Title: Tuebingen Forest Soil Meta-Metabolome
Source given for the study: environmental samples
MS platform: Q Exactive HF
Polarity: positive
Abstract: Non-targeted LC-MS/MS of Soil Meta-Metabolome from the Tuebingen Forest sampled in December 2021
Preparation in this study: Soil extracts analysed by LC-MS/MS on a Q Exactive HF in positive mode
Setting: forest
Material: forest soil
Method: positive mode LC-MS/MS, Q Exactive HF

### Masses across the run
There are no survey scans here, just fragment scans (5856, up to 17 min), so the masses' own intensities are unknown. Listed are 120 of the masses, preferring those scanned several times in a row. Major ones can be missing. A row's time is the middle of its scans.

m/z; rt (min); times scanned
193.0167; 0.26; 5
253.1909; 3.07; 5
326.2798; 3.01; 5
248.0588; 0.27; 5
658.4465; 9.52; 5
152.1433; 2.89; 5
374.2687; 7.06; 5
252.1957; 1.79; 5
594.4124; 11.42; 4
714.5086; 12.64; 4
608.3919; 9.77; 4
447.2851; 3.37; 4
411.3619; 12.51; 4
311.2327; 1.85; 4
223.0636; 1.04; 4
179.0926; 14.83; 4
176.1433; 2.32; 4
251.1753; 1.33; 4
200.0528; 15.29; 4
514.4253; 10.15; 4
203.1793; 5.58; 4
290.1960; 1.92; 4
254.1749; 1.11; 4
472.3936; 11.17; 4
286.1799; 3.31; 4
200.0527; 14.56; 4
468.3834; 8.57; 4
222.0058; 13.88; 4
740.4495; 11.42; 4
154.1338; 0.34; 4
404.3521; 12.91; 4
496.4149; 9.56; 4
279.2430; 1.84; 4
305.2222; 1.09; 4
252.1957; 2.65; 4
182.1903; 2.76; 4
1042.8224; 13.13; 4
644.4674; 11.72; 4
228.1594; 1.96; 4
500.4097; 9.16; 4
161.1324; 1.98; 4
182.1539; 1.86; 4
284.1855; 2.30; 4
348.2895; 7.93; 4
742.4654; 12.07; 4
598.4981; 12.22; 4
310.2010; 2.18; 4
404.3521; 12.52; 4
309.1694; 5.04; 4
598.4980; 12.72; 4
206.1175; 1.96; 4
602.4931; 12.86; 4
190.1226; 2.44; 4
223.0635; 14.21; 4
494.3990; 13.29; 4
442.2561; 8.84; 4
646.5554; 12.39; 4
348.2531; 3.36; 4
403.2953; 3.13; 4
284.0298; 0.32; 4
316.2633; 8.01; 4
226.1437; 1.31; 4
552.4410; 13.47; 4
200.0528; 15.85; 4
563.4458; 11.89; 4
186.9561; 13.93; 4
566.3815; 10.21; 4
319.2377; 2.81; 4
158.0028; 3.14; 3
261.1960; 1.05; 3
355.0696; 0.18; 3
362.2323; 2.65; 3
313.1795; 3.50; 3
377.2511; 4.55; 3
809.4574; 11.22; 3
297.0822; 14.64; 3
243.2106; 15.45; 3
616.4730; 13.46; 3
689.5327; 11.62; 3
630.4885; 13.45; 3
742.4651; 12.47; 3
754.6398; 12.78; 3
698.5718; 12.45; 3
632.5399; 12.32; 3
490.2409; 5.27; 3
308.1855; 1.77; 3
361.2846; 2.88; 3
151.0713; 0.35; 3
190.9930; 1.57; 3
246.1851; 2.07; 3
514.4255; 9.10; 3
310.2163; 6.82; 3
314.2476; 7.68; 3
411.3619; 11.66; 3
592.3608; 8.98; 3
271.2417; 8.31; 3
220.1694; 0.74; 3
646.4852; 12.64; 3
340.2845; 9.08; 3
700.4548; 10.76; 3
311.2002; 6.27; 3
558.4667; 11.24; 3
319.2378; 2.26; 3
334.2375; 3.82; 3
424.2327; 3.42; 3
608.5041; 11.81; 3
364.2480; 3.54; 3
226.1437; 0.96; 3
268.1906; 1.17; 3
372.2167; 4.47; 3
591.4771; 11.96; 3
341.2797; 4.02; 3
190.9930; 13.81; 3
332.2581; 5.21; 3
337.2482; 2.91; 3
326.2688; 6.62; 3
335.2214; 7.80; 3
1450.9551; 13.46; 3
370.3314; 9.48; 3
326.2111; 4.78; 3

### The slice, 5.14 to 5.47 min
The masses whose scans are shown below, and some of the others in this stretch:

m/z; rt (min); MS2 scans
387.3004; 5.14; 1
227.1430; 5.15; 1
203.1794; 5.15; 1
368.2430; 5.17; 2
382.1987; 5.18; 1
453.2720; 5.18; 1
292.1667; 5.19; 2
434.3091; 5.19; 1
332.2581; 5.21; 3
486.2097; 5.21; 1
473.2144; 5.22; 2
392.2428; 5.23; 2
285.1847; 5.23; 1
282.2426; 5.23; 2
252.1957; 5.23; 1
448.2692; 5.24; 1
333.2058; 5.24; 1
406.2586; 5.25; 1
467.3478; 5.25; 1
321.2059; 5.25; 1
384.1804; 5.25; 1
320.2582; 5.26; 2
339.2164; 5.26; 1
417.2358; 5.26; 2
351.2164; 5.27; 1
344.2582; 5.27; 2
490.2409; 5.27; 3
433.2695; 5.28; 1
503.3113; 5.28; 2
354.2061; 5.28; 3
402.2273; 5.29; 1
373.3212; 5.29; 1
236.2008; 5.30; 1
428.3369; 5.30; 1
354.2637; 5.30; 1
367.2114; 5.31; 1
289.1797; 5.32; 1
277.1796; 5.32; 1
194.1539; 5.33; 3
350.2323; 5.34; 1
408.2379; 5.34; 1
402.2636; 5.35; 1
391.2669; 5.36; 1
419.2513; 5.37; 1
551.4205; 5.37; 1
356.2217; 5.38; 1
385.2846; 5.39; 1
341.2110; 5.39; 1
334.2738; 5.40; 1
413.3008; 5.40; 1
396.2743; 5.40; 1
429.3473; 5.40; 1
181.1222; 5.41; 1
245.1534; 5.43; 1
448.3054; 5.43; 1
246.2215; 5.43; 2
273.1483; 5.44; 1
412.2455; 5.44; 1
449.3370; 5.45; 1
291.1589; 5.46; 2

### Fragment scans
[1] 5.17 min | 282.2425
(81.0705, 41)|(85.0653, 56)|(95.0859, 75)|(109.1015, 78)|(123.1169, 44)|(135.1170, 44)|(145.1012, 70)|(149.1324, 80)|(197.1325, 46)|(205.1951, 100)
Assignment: The ion is C17H32NO2+. Confidence 1.00.
Peak formulas, by exact mass: 81.0705 C6H9+; 85.0653 C5H9O+; 95.0859 C7H11+; 109.1015 C8H13+; 205.1951 C15H25+ loss of C2H7NO2

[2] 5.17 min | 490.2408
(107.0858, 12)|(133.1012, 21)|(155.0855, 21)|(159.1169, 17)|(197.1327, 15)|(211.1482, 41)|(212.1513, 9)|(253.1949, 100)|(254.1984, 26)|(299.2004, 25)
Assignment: Fragments with one fitting formula: 155.0855 C12H11+, 107.0858 C8H11+.

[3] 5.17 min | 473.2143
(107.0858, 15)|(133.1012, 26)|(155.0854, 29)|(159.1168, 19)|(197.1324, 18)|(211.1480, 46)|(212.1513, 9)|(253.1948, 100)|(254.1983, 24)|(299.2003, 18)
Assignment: Fragments with one fitting formula: 155.0854 C12H11+, 107.0858 C8H11+.

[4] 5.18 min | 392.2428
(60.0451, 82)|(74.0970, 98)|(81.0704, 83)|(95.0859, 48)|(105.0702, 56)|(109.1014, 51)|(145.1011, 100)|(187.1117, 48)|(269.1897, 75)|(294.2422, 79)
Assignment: The ion is C22H34NO5+. Confidence 1.00.
Peak formulas, by exact mass: 81.0704 C6H9+; 95.0859 C7H11+; 105.0702 C8H9+; 109.1014 C8H13+; 187.1117 C13H15O+; 269.1897 C19H25O+; 294.2422 C18H32NO2+ loss of C4H2O3

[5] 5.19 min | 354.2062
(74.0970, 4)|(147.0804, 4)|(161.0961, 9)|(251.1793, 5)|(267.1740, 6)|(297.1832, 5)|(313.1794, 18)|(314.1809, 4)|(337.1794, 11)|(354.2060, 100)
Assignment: Best ion formula, uncertain: C22H28NO3+. Confidence 0.61.
Peak formulas, by exact mass: 74.0970 C4H12N+; 147.0804 C10H11O+; 161.0961 C11H13O+; 251.1793 C19H23+; 267.1740 C19H23O+ loss of C3H5NO2; 313.1794 C20H25O3+ loss of C2H3N; 337.1794 C22H25O3+ loss of NH3; 354.2060 C22H28NO3+ (precursor)

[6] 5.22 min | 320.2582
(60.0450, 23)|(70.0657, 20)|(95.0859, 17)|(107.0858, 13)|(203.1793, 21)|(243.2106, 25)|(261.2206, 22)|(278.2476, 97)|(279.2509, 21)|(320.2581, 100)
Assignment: C20H34NO2+; most likely C20H33NO2 as [M+H]+. No structure assigned. Confidence 0.83.
Peak formulas, by exact mass: 60.0450 C2H6NO+; 70.0657 C4H8N+; 95.0859 C7H11+; 107.0858 C8H11+; 203.1793 C15H23+; 243.2106 C18H27+ loss of C2H7NO2; 261.2206 C18H29O+ loss of C2H5NO; 278.2476 C18H32NO+ loss of C2H2O; 320.2581 C20H34NO2+ (precursor)

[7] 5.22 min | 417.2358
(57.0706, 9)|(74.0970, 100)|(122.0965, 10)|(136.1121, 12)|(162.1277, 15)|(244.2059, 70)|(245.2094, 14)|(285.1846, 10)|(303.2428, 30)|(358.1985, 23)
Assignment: Fragments with one fitting formula: 162.1277 C11H16N+, 136.1121 C9H14N+, 122.0965 C8H12N+.

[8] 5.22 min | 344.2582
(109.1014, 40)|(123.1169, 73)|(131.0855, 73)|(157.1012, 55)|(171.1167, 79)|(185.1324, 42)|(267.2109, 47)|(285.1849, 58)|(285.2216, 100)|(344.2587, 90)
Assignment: The ion is C22H34NO2+. Confidence 0.98.
Peak formulas, by exact mass: 109.1014 C8H13+; 267.2109 C20H27+ loss of C2H7NO2; 285.1849 C19H25O2+ loss of C3H9N; 285.2216 C20H29O+ loss of C2H5NO; 344.2587 C22H34NO2+ (precursor)

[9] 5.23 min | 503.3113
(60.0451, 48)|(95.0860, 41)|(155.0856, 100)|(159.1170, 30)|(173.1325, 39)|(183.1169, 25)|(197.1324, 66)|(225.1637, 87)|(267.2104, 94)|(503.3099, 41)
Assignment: Best ion formula, uncertain: C28H43N2O6+. This ion alone may not settle the call. Confidence 0.85.
Peak formulas, by exact mass: 60.0451 C2H6NO+; 95.0860 C7H11+; 155.0856 C12H11+; 183.1169 C14H15+; 197.1324 C15H17+; 225.1637 C17H21+; 267.2104 C20H27+; 503.3099 C28H43N2O6+ (precursor)

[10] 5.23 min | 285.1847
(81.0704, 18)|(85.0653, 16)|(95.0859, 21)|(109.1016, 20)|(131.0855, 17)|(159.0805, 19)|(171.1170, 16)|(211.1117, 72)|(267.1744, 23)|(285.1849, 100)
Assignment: The ion is C19H25O2+. Possibly formed in the source. Confidence 1.00.
Peak formulas, by exact mass: 81.0704 C6H9+; 85.0653 C5H9O+; 95.0859 C7H11+; 109.1016 C8H13+; 159.0805 C11H11O+; 211.1117 C15H15O+ loss of C4H10O; 267.1744 C19H23O+ loss of H2O; 285.1849 C19H25O2+ (precursor)

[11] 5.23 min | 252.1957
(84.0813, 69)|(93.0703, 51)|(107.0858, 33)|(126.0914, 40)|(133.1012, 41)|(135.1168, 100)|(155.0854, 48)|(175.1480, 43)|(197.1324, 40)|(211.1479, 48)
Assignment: The ion is C15H26NO2+. Confidence 0.99.
Peak formulas, by exact mass: 84.0813 C5H10N+; 93.0703 C7H9+; 107.0858 C8H11+; 126.0914 C7H12NO+; 175.1480 C13H19+ loss of C2H7NO2

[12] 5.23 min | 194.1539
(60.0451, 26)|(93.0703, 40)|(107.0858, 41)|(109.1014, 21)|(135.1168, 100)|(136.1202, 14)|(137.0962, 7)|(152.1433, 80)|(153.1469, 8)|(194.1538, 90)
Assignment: The ion is C12H20NO+. Confidence 0.99.
Peak formulas, by exact mass: 60.0451 C2H6NO+; 93.0703 C7H9+; 107.0858 C8H11+ loss of C4H9NO; 109.1014 C8H13+ loss of C4H7NO; 137.0962 C9H13O+ loss of C3H7N; 152.1433 C10H18N+ loss of C2H2O; 194.1538 C12H20NO+ (precursor)

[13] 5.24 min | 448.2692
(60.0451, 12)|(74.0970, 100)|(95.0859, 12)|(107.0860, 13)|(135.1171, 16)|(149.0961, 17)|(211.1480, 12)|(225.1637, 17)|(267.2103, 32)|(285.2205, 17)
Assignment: Best ion formula, uncertain: C25H38NO6+. Confidence 0.84.
Peak formulas, by exact mass: 95.0859 C7H11+; 107.0860 C8H11+; 149.0961 C10H13O+; 211.1480 C16H19+; 225.1637 C17H21+; 267.2103 C20H27+

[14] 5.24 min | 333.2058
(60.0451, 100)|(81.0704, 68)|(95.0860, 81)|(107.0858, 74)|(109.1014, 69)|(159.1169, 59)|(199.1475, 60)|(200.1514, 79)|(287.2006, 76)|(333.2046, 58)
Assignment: The ion is C20H29O4+. Confidence 1.00.
Peak formulas, by exact mass: 81.0704 C6H9+; 95.0860 C7H11+; 107.0858 C8H11+; 109.1014 C8H13+; 199.1475 C15H19+; 287.2006 C19H27O2+ loss of CH2O2; 333.2046 C20H29O4+ (precursor)

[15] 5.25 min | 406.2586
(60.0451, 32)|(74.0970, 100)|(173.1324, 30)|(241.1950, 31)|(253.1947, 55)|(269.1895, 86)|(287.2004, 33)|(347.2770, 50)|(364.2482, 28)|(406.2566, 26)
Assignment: The ion is C23H36NO5+. Confidence 0.97.
Peak formulas, by exact mass: 60.0451 C2H6NO+; 74.0970 C4H12N+; 241.1950 C18H25+; 253.1947 C19H25+; 269.1895 C19H25O+; 287.2004 C19H27O2+; 364.2482 C21H34NO4+ loss of C2H2O; 406.2566 C23H36NO5+ (precursor)

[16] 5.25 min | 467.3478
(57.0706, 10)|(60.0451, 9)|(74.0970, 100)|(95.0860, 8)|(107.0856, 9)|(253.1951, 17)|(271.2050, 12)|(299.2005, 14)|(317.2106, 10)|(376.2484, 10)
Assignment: Best ion formula, uncertain: C26H47N2O5+. This ion alone may not settle the call. Confidence 0.85.
Peak formulas, by exact mass: 57.0706 C4H9+; 60.0451 C2H6NO+; 74.0970 C4H12N+; 95.0860 C7H11+; 107.0856 C8H11+; 253.1951 C19H25+

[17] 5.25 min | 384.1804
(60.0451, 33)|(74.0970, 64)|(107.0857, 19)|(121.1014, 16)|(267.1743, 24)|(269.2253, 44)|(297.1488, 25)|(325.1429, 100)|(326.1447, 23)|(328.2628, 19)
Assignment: Best ion formula, uncertain: C22H26NO5+. This ion alone may not settle the call. Confidence 0.65.
Peak formulas, by exact mass: 60.0451 C2H6NO+; 74.0970 C4H12N+; 107.0857 C8H11+; 267.1743 C19H23O+; 297.1488 C19H21O3+ loss of C3H5NO2; 325.1429 C20H21O4+ loss of C2H5NO

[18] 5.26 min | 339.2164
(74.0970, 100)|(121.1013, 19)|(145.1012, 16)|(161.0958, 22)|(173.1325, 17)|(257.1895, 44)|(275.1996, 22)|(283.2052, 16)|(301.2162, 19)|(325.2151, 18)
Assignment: C19H31O5+; most likely C19H30O5 as [M+H]+. No structure assigned. Confidence 0.90.
Peak formulas, by exact mass: 161.0958 C11H13O+; 257.1895 C18H25O+

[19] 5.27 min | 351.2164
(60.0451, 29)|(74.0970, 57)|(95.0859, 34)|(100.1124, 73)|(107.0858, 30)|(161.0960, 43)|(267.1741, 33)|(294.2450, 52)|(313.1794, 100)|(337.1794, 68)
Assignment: C20H31O5+; most likely C20H30O5 as [M+H]+. No structure assigned. Confidence 0.80.
Peak formulas, by exact mass: 95.0859 C7H11+; 107.0858 C8H11+; 161.0960 C11H13O+; 267.1741 C19H23O+

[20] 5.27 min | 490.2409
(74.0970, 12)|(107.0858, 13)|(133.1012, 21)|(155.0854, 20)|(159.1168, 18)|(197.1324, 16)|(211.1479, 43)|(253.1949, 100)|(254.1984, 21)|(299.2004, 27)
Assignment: Fragments with one fitting formula: 155.0854 C12H11+, 107.0858 C8H11+.

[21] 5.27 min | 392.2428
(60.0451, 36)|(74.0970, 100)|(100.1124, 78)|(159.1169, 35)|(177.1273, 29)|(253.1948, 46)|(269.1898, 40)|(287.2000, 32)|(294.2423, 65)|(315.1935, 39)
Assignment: The ion is C22H34NO5+. Confidence 0.97.
Peak formulas, by exact mass: 60.0451 C2H6NO+; 74.0970 C4H12N+; 100.1124 C6H14N+; 177.1273 C12H17O+; 253.1948 C19H25+; 269.1898 C19H25O+; 287.2000 C19H27O2+; 294.2423 C18H32NO2+ loss of C4H2O3

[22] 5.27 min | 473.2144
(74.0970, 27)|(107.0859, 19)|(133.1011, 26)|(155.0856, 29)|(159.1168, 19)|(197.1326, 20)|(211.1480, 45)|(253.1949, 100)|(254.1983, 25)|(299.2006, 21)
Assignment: Fragments with one fitting formula: 155.0856 C12H11+, 107.0859 C8H11+.

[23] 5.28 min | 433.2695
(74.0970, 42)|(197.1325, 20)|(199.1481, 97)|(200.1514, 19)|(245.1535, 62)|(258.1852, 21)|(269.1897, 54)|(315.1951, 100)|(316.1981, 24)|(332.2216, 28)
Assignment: Best ion formula, uncertain: C24H37N2O5+. Confidence 0.62.
Peak formulas, by exact mass: 74.0970 C4H12N+; 197.1325 C15H17+; 199.1481 C15H19+; 245.1535 C16H21O2+; 258.1852 C17H24NO+; 269.1897 C19H25O+; 315.1951 C20H27O3+; 332.2216 C20H30NO3+

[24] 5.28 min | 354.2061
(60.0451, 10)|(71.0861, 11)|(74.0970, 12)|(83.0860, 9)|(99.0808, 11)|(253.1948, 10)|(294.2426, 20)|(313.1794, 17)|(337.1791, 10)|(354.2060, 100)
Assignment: Best ion formula, uncertain: C22H28NO3+. This scan alone may not settle the call. Confidence 0.77.
Peak formulas, by exact mass: 60.0451 C2H6NO+; 71.0861 C5H11+; 74.0970 C4H12N+; 83.0860 C6H11+; 99.0808 C6H11O+; 253.1948 C19H25+; 313.1794 C20H25O3+ loss of C2H3N; 354.2060 C22H28NO3+ (precursor)

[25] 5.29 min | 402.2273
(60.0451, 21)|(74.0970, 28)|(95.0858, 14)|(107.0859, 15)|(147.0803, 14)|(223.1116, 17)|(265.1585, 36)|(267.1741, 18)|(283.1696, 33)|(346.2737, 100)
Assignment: Best ion formula, uncertain: C23H32NO5+. Confidence 0.65.
Peak formulas, by exact mass: 60.0451 C2H6NO+; 74.0970 C4H12N+; 95.0858 C7H11+; 107.0859 C8H11+; 147.0803 C10H11O+; 223.1116 C16H15O+; 265.1585 C19H21O+; 267.1741 C19H23O+; 283.1696 C19H23O2+

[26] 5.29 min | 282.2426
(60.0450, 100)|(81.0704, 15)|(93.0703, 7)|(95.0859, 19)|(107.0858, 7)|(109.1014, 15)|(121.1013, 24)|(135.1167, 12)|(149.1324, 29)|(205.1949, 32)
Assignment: The ion is C17H32NO2+. Confidence 1.00.
Peak formulas, by exact mass: 81.0704 C6H9+; 93.0703 C7H9+; 95.0859 C7H11+; 107.0858 C8H11+; 109.1014 C8H13+; 205.1949 C15H25+ loss of C2H7NO2

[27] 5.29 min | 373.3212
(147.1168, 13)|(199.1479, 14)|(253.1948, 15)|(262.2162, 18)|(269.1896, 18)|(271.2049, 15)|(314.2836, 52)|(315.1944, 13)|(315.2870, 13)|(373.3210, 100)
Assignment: C24H41N2O+; most likely C24H40N2O as [M+H]+. No structure assigned. This scan alone may not settle the call. Confidence 0.73.
Peak formulas, by exact mass: 199.1479 C15H19+; 262.2162 C17H28NO+; 314.2836 C22H36N+ loss of C2H5NO; 373.3210 C24H41N2O+ (precursor)

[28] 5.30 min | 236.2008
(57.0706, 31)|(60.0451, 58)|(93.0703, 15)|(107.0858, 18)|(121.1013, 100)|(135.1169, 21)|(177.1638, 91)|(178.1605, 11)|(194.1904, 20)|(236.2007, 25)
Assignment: C15H26NO+; most likely C15H25NO as [M+H]+. No structure assigned. Confidence 0.93.
Peak formulas, by exact mass: 57.0706 C4H9+; 60.0451 C2H6NO+; 93.0703 C7H9+; 107.0858 C8H11+; 177.1638 C13H21+ loss of C2H5NO; 194.1904 C13H24N+ loss of C2H2O; 236.2007 C15H26NO+ (precursor)

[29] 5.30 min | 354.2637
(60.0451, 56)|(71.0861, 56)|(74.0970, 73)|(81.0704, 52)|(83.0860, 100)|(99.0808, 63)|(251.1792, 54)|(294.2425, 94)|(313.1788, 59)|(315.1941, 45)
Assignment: The ion is C20H36NO4+. Confidence 0.99.
Peak formulas, by exact mass: 71.0861 C5H11+; 81.0704 C6H9+; 83.0860 C6H11+; 99.0808 C6H11O+; 251.1792 C19H23+; 294.2425 C18H32NO2+ loss of C2H4O2

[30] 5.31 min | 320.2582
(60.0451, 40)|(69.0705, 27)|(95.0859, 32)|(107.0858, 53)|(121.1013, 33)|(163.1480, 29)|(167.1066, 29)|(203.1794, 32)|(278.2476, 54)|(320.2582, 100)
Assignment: C20H34NO2+; most likely C20H33NO2 as [M+H]+. No structure assigned. Confidence 0.82.
Peak formulas, by exact mass: 60.0451 C2H6NO+; 69.0705 C5H9+; 95.0859 C7H11+; 107.0858 C8H11+; 163.1480 C12H19+; 167.1066 C10H15O2+; 203.1794 C15H23+; 278.2476 C18H32NO+ loss of C2H2O; 320.2582 C20H34NO2+ (precursor)

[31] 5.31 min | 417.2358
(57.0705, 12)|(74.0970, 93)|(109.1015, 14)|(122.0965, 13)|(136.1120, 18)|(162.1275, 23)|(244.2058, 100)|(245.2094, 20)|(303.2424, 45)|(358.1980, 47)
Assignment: Fragments with one fitting formula: 162.1275 C11H16N+, 136.1120 C9H14N+, 122.0965 C8H12N+, 109.1015 C8H13+.

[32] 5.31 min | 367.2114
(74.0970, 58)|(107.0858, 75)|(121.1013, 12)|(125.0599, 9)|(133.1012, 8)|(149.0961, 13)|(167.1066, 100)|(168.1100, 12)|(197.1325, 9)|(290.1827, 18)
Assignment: C20H31O6+; most likely C20H30O6 as [M+H]+. No structure assigned. Confidence 0.75.
Peak formulas, by exact mass: 107.0858 C8H11+; 125.0599 C7H9O2+; 149.0961 C10H13O+; 167.1066 C10H15O2+; 197.1325 C15H17+

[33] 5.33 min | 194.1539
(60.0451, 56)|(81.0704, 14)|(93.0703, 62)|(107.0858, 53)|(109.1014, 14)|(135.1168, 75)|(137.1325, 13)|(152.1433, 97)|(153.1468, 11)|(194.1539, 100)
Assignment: The ion is C12H20NO+. Confidence 0.99.
Peak formulas, by exact mass: 60.0451 C2H6NO+; 81.0704 C6H9+; 93.0703 C7H9+; 107.0858 C8H11+ loss of C4H9NO; 109.1014 C8H13+ loss of C4H7NO; 137.1325 C10H17+ loss of C2H3NO; 152.1433 C10H18N+ loss of C2H2O; 194.1539 C12H20NO+ (precursor)

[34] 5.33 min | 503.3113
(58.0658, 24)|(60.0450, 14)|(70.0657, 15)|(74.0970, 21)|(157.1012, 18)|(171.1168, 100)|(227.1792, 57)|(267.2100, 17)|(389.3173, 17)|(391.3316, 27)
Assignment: The ion is C28H43N2O6+. This ion alone may not settle the call. Confidence 0.97.
Peak formulas, by exact mass: 58.0658 C3H8N+; 60.0450 C2H6NO+; 70.0657 C4H8N+; 74.0970 C4H12N+; 227.1792 C17H23+; 389.3173 C24H41N2O2+

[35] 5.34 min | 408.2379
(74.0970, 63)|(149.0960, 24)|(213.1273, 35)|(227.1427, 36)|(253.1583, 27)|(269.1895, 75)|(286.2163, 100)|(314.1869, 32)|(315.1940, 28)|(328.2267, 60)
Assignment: Best ion formula, uncertain: C22H34NO6+. Confidence 0.86.
Peak formulas, by exact mass: 74.0970 C4H12N+; 149.0960 C10H13O+; 213.1273 C15H17O+; 227.1427 C16H19O+; 269.1895 C19H25O+; 286.2163 C19H28NO+; 328.2267 C21H30NO2+ loss of CH4O4

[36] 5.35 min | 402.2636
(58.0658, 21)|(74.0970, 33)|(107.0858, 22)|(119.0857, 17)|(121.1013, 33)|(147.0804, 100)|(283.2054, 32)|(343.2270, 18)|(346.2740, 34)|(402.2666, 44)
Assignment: Best ion formula, uncertain: C24H36NO4+. Confidence 0.77.
Peak formulas, by exact mass: 58.0658 C3H8N+; 74.0970 C4H12N+; 107.0858 C8H11+; 119.0857 C9H11+; 147.0804 C10H11O+; 283.2054 C20H27O+; 343.2270 C22H31O3+ loss of C2H5NO; 346.2740 C22H36NO2+ loss of C2O2; 402.2666 C24H36NO4+ (precursor)

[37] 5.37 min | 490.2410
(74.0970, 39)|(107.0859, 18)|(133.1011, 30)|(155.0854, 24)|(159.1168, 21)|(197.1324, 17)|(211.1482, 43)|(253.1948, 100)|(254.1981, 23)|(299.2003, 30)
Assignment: Fragments with one fitting formula: 155.0854 C12H11+, 107.0859 C8H11+.

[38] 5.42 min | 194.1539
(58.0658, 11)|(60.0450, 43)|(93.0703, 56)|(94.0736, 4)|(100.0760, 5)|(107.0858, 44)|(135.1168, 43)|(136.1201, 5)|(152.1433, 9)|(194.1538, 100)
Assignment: The ion is C12H20NO+. Confidence 0.99.
Peak formulas, by exact mass: 58.0658 C3H8N+; 60.0450 C2H6NO+; 93.0703 C7H9+; 100.0760 C5H10NO+ loss of C7H10; 107.0858 C8H11+ loss of C4H9NO; 152.1433 C10H18N+ loss of C2H2O; 194.1538 C12H20NO+ (precursor)

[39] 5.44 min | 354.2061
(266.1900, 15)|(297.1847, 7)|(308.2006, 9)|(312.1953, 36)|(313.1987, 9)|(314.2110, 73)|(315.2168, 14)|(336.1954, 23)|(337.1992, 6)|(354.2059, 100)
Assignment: The ion is C22H28NO3+. Confidence 1.00.
Peak formulas, by exact mass: 266.1900 C19H24N+ loss of C3H4O3; 297.1847 C20H25O2+ loss of C2H3NO; 308.2006 C21H26NO+ loss of CH2O2; 312.1953 C20H26NO2+ loss of C2H2O; 336.1954 C22H26NO2+ loss of H2O; 354.2059 C22H28NO3+ (precursor)

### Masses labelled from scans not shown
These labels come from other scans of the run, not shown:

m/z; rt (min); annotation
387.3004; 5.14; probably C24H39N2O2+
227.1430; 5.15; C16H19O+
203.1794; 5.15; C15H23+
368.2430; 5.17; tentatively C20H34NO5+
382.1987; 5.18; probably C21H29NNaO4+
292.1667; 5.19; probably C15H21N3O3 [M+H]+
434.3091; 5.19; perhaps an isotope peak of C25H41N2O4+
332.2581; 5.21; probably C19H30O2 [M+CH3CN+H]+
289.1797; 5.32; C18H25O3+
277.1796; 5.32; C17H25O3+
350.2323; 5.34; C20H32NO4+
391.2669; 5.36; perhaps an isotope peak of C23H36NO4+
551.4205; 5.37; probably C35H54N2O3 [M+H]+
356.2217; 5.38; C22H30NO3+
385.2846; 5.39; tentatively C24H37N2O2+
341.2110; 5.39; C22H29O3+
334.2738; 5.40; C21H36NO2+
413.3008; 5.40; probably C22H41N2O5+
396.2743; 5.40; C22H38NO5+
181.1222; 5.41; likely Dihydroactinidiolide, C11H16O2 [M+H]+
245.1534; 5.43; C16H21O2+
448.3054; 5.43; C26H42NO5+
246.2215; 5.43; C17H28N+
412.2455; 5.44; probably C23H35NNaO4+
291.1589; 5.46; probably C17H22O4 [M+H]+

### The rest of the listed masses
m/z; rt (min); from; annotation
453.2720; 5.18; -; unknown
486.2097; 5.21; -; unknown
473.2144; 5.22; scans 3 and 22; unknown
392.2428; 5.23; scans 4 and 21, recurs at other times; C22H34NO5+ (perhaps background, or a peak's tail)
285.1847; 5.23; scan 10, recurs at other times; C19H25O2+ (perhaps background, or a peak's tail)
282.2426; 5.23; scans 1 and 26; C17H32NO2+
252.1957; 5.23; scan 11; C15H26NO2+
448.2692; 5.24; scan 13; tentatively C25H38NO6+
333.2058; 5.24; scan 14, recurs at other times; C20H29O4+ (perhaps background, or a peak's tail)
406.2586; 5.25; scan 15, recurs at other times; C23H36NO5+ (perhaps background, or a peak's tail)
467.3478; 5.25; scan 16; tentatively C26H47N2O5+
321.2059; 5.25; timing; probably [M+H-H2O]+ of the molecule that gives 339.2164 (C19H30O5)
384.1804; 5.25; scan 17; tentatively C22H26NO5+
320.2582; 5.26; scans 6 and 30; probably C20H33NO2 [M+H]+
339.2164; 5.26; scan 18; probably C19H30O5 [M+H]+
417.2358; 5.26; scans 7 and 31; unknown
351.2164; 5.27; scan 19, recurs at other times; probably C20H30O5 [M+H]+ (perhaps background, or a peak's tail)
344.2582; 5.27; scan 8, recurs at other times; C22H34NO2+ (perhaps background, or a peak's tail)
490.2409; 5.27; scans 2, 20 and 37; unknown
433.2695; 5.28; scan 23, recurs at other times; tentatively C24H37N2O5+ (perhaps background, or a peak's tail)
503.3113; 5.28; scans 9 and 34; tentatively C28H43N2O6+
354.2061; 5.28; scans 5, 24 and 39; tentatively C22H28NO3+
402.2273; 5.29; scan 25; tentatively C23H32NO5+
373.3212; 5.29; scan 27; probably C24H40N2O [M+H]+
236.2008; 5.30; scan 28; probably C15H25NO [M+H]+
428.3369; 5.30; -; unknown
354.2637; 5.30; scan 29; C20H36NO4+
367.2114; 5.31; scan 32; probably C20H30O6 [M+H]+
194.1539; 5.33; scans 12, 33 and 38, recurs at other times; C12H20NO+ (perhaps background, or a peak's tail)
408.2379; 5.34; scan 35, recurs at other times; tentatively C22H34NO6+ (perhaps background, or a peak's tail)
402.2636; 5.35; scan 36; tentatively C24H36NO4+
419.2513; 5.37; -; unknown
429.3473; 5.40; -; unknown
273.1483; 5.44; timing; probably [M+H-H2O]+ of the molecule that gives 291.1589 (C17H22O4)
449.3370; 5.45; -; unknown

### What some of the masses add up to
- At 5.26 min, 2 masses probably come from one molecule, C19H30O5: 339.2164 [M+H]+ and 321.2059 [M+H-H2O]+.
- At 5.46 min, 2 masses probably come from one molecule, C17H22O4: 291.1589 [M+H]+ and 273.1483 [M+H-H2O]+.